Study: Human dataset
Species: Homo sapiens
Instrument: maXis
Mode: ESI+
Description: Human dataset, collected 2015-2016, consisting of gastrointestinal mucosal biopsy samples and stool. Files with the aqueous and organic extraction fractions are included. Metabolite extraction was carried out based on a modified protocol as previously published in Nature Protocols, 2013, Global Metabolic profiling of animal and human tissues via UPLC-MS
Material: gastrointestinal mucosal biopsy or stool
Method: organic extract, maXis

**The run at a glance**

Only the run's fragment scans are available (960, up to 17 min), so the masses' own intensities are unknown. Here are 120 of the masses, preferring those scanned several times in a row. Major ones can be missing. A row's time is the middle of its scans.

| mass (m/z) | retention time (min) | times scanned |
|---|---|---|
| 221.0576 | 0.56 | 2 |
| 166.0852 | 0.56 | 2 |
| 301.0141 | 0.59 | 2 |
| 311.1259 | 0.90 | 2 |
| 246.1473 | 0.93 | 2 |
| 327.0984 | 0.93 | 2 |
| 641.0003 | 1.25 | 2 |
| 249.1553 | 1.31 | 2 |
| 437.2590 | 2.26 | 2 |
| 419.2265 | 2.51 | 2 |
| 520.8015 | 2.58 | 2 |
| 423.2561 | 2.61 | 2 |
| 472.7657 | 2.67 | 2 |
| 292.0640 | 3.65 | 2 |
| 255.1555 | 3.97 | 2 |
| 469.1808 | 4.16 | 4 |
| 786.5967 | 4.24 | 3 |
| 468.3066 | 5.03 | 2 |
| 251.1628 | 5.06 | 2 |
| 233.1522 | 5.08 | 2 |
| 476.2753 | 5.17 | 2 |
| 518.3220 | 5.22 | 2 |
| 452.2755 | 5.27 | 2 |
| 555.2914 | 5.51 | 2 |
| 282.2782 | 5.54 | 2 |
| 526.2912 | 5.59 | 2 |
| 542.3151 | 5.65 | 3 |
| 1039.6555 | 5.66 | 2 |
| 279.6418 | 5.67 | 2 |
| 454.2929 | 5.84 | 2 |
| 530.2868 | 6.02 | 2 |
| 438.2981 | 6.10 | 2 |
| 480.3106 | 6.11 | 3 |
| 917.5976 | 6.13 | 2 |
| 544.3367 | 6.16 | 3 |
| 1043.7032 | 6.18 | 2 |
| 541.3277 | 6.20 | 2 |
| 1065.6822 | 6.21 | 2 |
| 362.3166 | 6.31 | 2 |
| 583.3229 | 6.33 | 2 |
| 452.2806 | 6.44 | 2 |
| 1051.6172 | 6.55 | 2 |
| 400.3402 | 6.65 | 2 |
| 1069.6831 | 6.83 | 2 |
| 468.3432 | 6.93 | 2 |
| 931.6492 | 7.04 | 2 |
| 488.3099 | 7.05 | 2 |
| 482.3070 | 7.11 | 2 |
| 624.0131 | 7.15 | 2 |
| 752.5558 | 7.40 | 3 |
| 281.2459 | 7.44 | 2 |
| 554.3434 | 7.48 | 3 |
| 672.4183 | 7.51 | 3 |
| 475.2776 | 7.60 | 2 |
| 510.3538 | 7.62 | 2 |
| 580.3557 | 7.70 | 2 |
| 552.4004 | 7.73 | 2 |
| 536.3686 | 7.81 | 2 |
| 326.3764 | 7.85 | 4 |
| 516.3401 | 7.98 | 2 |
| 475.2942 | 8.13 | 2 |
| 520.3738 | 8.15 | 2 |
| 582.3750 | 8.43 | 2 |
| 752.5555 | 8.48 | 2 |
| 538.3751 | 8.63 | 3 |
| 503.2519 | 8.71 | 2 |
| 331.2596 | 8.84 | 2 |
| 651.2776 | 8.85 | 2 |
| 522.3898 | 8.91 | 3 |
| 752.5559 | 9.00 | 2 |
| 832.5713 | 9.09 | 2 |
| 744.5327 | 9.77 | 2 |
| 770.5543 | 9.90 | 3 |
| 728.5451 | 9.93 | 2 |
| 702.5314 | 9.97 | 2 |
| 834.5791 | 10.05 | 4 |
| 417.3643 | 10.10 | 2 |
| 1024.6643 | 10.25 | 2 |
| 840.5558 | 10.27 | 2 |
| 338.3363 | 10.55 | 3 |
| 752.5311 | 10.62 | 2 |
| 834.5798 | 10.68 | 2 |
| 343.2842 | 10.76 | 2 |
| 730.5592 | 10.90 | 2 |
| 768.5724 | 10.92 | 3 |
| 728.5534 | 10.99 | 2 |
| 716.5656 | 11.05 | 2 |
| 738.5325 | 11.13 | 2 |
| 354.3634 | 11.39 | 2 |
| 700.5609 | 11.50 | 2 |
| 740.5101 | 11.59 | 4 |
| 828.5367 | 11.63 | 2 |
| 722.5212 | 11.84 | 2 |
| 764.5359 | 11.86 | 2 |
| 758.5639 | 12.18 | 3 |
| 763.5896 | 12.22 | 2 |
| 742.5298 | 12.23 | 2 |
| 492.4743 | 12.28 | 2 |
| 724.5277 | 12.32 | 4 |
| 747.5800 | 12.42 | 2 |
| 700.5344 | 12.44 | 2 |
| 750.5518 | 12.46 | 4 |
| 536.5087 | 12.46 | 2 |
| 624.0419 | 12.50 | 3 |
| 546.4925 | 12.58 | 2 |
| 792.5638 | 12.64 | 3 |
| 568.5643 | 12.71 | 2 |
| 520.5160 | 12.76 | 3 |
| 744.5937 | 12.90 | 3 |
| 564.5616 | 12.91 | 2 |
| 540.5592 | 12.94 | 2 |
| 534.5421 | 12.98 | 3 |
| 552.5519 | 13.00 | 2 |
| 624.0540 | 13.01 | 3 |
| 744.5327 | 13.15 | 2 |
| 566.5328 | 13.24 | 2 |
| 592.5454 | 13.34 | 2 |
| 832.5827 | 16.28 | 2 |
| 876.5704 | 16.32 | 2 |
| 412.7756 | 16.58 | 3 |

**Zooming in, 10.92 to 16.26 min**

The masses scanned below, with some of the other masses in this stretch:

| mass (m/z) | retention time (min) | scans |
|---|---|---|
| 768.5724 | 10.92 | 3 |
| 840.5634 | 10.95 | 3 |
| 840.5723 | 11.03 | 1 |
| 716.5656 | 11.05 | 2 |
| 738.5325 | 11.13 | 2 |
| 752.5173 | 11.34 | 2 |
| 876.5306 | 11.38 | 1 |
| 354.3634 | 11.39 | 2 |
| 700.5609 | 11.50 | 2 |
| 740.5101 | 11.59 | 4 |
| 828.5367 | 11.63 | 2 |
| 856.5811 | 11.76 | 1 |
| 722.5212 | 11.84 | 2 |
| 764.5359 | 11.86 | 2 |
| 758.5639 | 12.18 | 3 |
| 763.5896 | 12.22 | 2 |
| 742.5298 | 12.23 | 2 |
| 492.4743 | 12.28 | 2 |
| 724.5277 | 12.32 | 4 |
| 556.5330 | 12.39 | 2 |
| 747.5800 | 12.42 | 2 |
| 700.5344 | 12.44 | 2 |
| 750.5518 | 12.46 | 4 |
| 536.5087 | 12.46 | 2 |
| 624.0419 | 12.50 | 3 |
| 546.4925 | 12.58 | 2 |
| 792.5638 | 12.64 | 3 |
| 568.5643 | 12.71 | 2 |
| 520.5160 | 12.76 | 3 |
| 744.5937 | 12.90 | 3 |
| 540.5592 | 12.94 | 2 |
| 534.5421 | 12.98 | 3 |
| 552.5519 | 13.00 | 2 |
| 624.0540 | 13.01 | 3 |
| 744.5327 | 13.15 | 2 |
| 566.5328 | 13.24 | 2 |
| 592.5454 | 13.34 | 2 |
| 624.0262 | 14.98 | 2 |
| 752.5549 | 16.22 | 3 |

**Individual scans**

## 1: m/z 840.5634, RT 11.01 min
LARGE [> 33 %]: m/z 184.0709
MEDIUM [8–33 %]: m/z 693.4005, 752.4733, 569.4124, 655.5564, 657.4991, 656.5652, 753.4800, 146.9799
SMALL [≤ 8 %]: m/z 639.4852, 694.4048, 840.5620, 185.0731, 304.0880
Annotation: Ion formula probably C44H84NNaO10P+. Confidence 0.86. Likely class: Glycerophospholipids. This ion alone may not settle the call.
Peak assignments: 840.5620 C44H84NNaO10P+ (precursor); 656.5652 C37H80NNaO4P+; 639.4852 C41H68O3P+; 146.9799 C2H5NaO4P+

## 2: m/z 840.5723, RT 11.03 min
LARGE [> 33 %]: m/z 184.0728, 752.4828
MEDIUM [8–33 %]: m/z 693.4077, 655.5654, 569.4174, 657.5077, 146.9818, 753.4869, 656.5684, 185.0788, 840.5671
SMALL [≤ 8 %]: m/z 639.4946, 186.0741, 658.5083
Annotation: Tentatively the lipid PC 38:5;O2 (C46H82NO10P, [M+H]+). Confidence 0.51.
Peak assignments: 840.5671 C46H83NO10P+ (precursor); 752.4828 C41H71NO9P+ (C5H12O lost); 656.5684 C39H79NO4P+; 655.5654 C43H75O4+; 186.0741 C8H12NO4+

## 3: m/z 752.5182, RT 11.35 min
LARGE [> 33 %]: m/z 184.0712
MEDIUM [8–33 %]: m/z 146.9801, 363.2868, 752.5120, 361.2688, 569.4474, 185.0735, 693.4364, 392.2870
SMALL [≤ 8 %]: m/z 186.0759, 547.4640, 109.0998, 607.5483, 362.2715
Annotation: Likely formula C42H74NO8P ([M+H]+, ion C42H75NO8P+). Confidence 0.81. Likely class: Glycerophospholipids.
Peak assignments: 752.5120 C42H75NO8P+ (precursor); 363.2868 C23H39O3+; 109.0998 C8H13+

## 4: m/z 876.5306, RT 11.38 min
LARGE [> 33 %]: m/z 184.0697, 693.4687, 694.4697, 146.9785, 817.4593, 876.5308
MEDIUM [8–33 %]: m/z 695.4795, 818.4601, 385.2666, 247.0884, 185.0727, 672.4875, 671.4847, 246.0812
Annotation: Ion formula probably C46H80NNaO11P+. Confidence 0.76.
Peak assignments: 876.5308 C46H80NNaO11P+ (precursor); 817.4593 C43H71NaO11P+ (C3H9N lost); 146.9785 C3HNO6+•

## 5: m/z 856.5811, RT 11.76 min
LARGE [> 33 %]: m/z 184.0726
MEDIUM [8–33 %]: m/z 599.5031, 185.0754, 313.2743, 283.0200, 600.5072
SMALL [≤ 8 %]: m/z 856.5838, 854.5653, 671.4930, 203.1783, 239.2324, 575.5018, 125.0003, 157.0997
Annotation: Likely formula C50H82NO8P ([M+H]+, ion C50H83NO8P+). Confidence 0.88. Likely class: Glycerophospholipids.
Peak assignments: 856.5838 C50H83NO8P+ (precursor); 671.4930 C38H72O7P+; 203.1783 C15H23+

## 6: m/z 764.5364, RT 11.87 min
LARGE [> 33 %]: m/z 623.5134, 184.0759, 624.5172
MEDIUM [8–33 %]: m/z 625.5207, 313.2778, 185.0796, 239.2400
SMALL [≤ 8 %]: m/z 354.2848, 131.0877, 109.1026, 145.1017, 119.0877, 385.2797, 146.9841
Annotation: Ion formula probably C40H79NO10P+. This scan alone may not settle the call. Confidence 0.69.
Peak assignments: 624.5172 C37H70NO6+; 623.5134 C38H72O4P+

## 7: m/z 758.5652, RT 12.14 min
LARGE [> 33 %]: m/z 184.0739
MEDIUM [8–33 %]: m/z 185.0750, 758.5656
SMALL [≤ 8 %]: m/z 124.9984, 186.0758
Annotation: Tentatively the lipid PC 34:2 (C42H80NO8P, [M+H]+). Confidence 0.54.

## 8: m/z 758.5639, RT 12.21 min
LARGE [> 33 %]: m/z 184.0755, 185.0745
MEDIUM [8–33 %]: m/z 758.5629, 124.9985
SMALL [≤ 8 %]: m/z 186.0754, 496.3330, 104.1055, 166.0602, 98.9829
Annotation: Tentatively the lipid PC 34:2 (C42H80NO8P, [M+H]+). Confidence 0.53.
Peak assignments: 758.5629 C42H81NO8P+ (precursor); 124.9985 C2H6O4P+

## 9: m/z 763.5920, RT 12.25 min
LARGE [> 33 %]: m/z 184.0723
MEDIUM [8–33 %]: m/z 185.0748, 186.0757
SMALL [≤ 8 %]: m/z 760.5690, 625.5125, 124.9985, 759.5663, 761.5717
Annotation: Formula: undetermined. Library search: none. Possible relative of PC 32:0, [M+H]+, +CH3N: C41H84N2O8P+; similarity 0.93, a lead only.

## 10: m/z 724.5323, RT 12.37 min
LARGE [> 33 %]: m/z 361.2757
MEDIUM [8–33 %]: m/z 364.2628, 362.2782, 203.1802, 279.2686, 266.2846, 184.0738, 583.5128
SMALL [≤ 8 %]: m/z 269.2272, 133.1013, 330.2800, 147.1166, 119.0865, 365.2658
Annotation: By mass alone: 147.1166 C11H15+, 133.1013 C10H13+. Formula: undetermined. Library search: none.

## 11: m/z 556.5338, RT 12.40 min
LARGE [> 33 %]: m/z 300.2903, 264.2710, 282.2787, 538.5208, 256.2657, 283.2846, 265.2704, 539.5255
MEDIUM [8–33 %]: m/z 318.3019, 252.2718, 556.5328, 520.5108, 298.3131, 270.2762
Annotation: Mass differences fit H2O to 538.5208, 2 H2O to 520.5108. Formula: undetermined. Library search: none.

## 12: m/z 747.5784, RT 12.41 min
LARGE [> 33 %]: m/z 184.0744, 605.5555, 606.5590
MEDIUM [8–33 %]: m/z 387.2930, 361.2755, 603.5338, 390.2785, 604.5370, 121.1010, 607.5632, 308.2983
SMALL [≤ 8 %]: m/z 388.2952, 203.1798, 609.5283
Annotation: By mass alone: 121.1010 C9H13+. Formula: undetermined. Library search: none.

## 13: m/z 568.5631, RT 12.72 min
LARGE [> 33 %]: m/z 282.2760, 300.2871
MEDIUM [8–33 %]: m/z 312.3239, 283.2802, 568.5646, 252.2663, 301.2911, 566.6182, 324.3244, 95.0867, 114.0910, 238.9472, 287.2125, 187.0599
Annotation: Ion formula probably C36H74NO3+. Confidence 0.54.
Peak assignments: 568.5646 C36H74NO3+ (precursor); 324.3244 C21H42NO+; 312.3239 C20H42NO+; 300.2871 C18H38NO2+; 282.2760 C18H36NO+; 252.2663 C17H34N+; 114.0910 C6H12NO+

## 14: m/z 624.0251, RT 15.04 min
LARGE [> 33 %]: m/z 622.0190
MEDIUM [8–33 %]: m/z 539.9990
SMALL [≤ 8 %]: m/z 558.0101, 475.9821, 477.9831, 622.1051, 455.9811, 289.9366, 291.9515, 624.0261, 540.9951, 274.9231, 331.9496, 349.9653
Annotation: Likely inorganic or metal-containing ion. Confidence 0.80.

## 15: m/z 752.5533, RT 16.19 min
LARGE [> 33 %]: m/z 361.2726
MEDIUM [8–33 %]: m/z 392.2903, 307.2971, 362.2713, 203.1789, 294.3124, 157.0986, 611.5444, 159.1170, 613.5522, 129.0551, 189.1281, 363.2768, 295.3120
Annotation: Likely formula C43H78NO7P ([M+H]+, ion C43H79NO7P+). Confidence 0.93. Likely class: Glycerophospholipids.
Peak assignments: 613.5522 C41H73O3+; 361.2726 C23H37O3+; 307.2971 C21H39O+; 294.3124 C20H40N+; 203.1789 C15H23+; 159.1170 C12H15+; 129.0551 C6H9O3+

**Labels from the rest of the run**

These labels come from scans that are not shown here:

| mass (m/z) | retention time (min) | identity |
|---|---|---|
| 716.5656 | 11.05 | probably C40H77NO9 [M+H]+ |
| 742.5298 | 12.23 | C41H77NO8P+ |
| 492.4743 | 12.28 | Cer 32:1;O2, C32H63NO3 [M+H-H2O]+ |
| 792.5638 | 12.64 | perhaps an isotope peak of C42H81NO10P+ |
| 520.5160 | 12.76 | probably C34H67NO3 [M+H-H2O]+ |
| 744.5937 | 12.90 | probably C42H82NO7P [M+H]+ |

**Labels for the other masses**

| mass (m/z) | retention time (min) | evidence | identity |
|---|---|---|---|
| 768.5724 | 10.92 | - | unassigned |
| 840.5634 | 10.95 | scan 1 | tentatively C44H84NNaO10P+ |
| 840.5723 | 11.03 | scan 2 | tentatively PC 38:5;O2, C46H82NO10P [M+H]+ |
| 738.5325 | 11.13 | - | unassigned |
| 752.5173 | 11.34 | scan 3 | probably C42H74NO8P [M+H]+ |
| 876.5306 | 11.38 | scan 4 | tentatively C46H80NNaO11P+ |
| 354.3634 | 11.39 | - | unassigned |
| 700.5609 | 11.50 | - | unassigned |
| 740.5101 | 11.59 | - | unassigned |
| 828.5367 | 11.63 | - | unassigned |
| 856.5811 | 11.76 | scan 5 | probably C50H82NO8P [M+H]+ |
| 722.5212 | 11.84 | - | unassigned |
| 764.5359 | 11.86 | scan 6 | tentatively C40H79NO10P+ |
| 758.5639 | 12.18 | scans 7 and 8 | tentatively PC 34:2, C42H80NO8P [M+H]+ |
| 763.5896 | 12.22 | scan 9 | unassigned |
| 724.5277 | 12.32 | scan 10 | unassigned |
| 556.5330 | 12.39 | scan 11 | unassigned |
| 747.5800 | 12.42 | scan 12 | unassigned |
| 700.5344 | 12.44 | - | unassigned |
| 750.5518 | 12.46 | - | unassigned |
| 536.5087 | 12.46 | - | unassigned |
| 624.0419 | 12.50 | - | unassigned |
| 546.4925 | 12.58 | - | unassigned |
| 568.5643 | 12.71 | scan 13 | tentatively C36H74NO3+ |
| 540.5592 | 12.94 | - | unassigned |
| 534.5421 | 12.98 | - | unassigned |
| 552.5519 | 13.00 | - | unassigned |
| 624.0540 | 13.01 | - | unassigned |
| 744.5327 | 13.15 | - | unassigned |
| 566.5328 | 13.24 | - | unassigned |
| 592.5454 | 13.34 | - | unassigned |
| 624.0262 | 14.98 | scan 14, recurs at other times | probably an inorganic or metal-containing ion (perhaps background, or a peak's tail) |
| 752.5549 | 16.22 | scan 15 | probably C43H78NO7P [M+H]+ |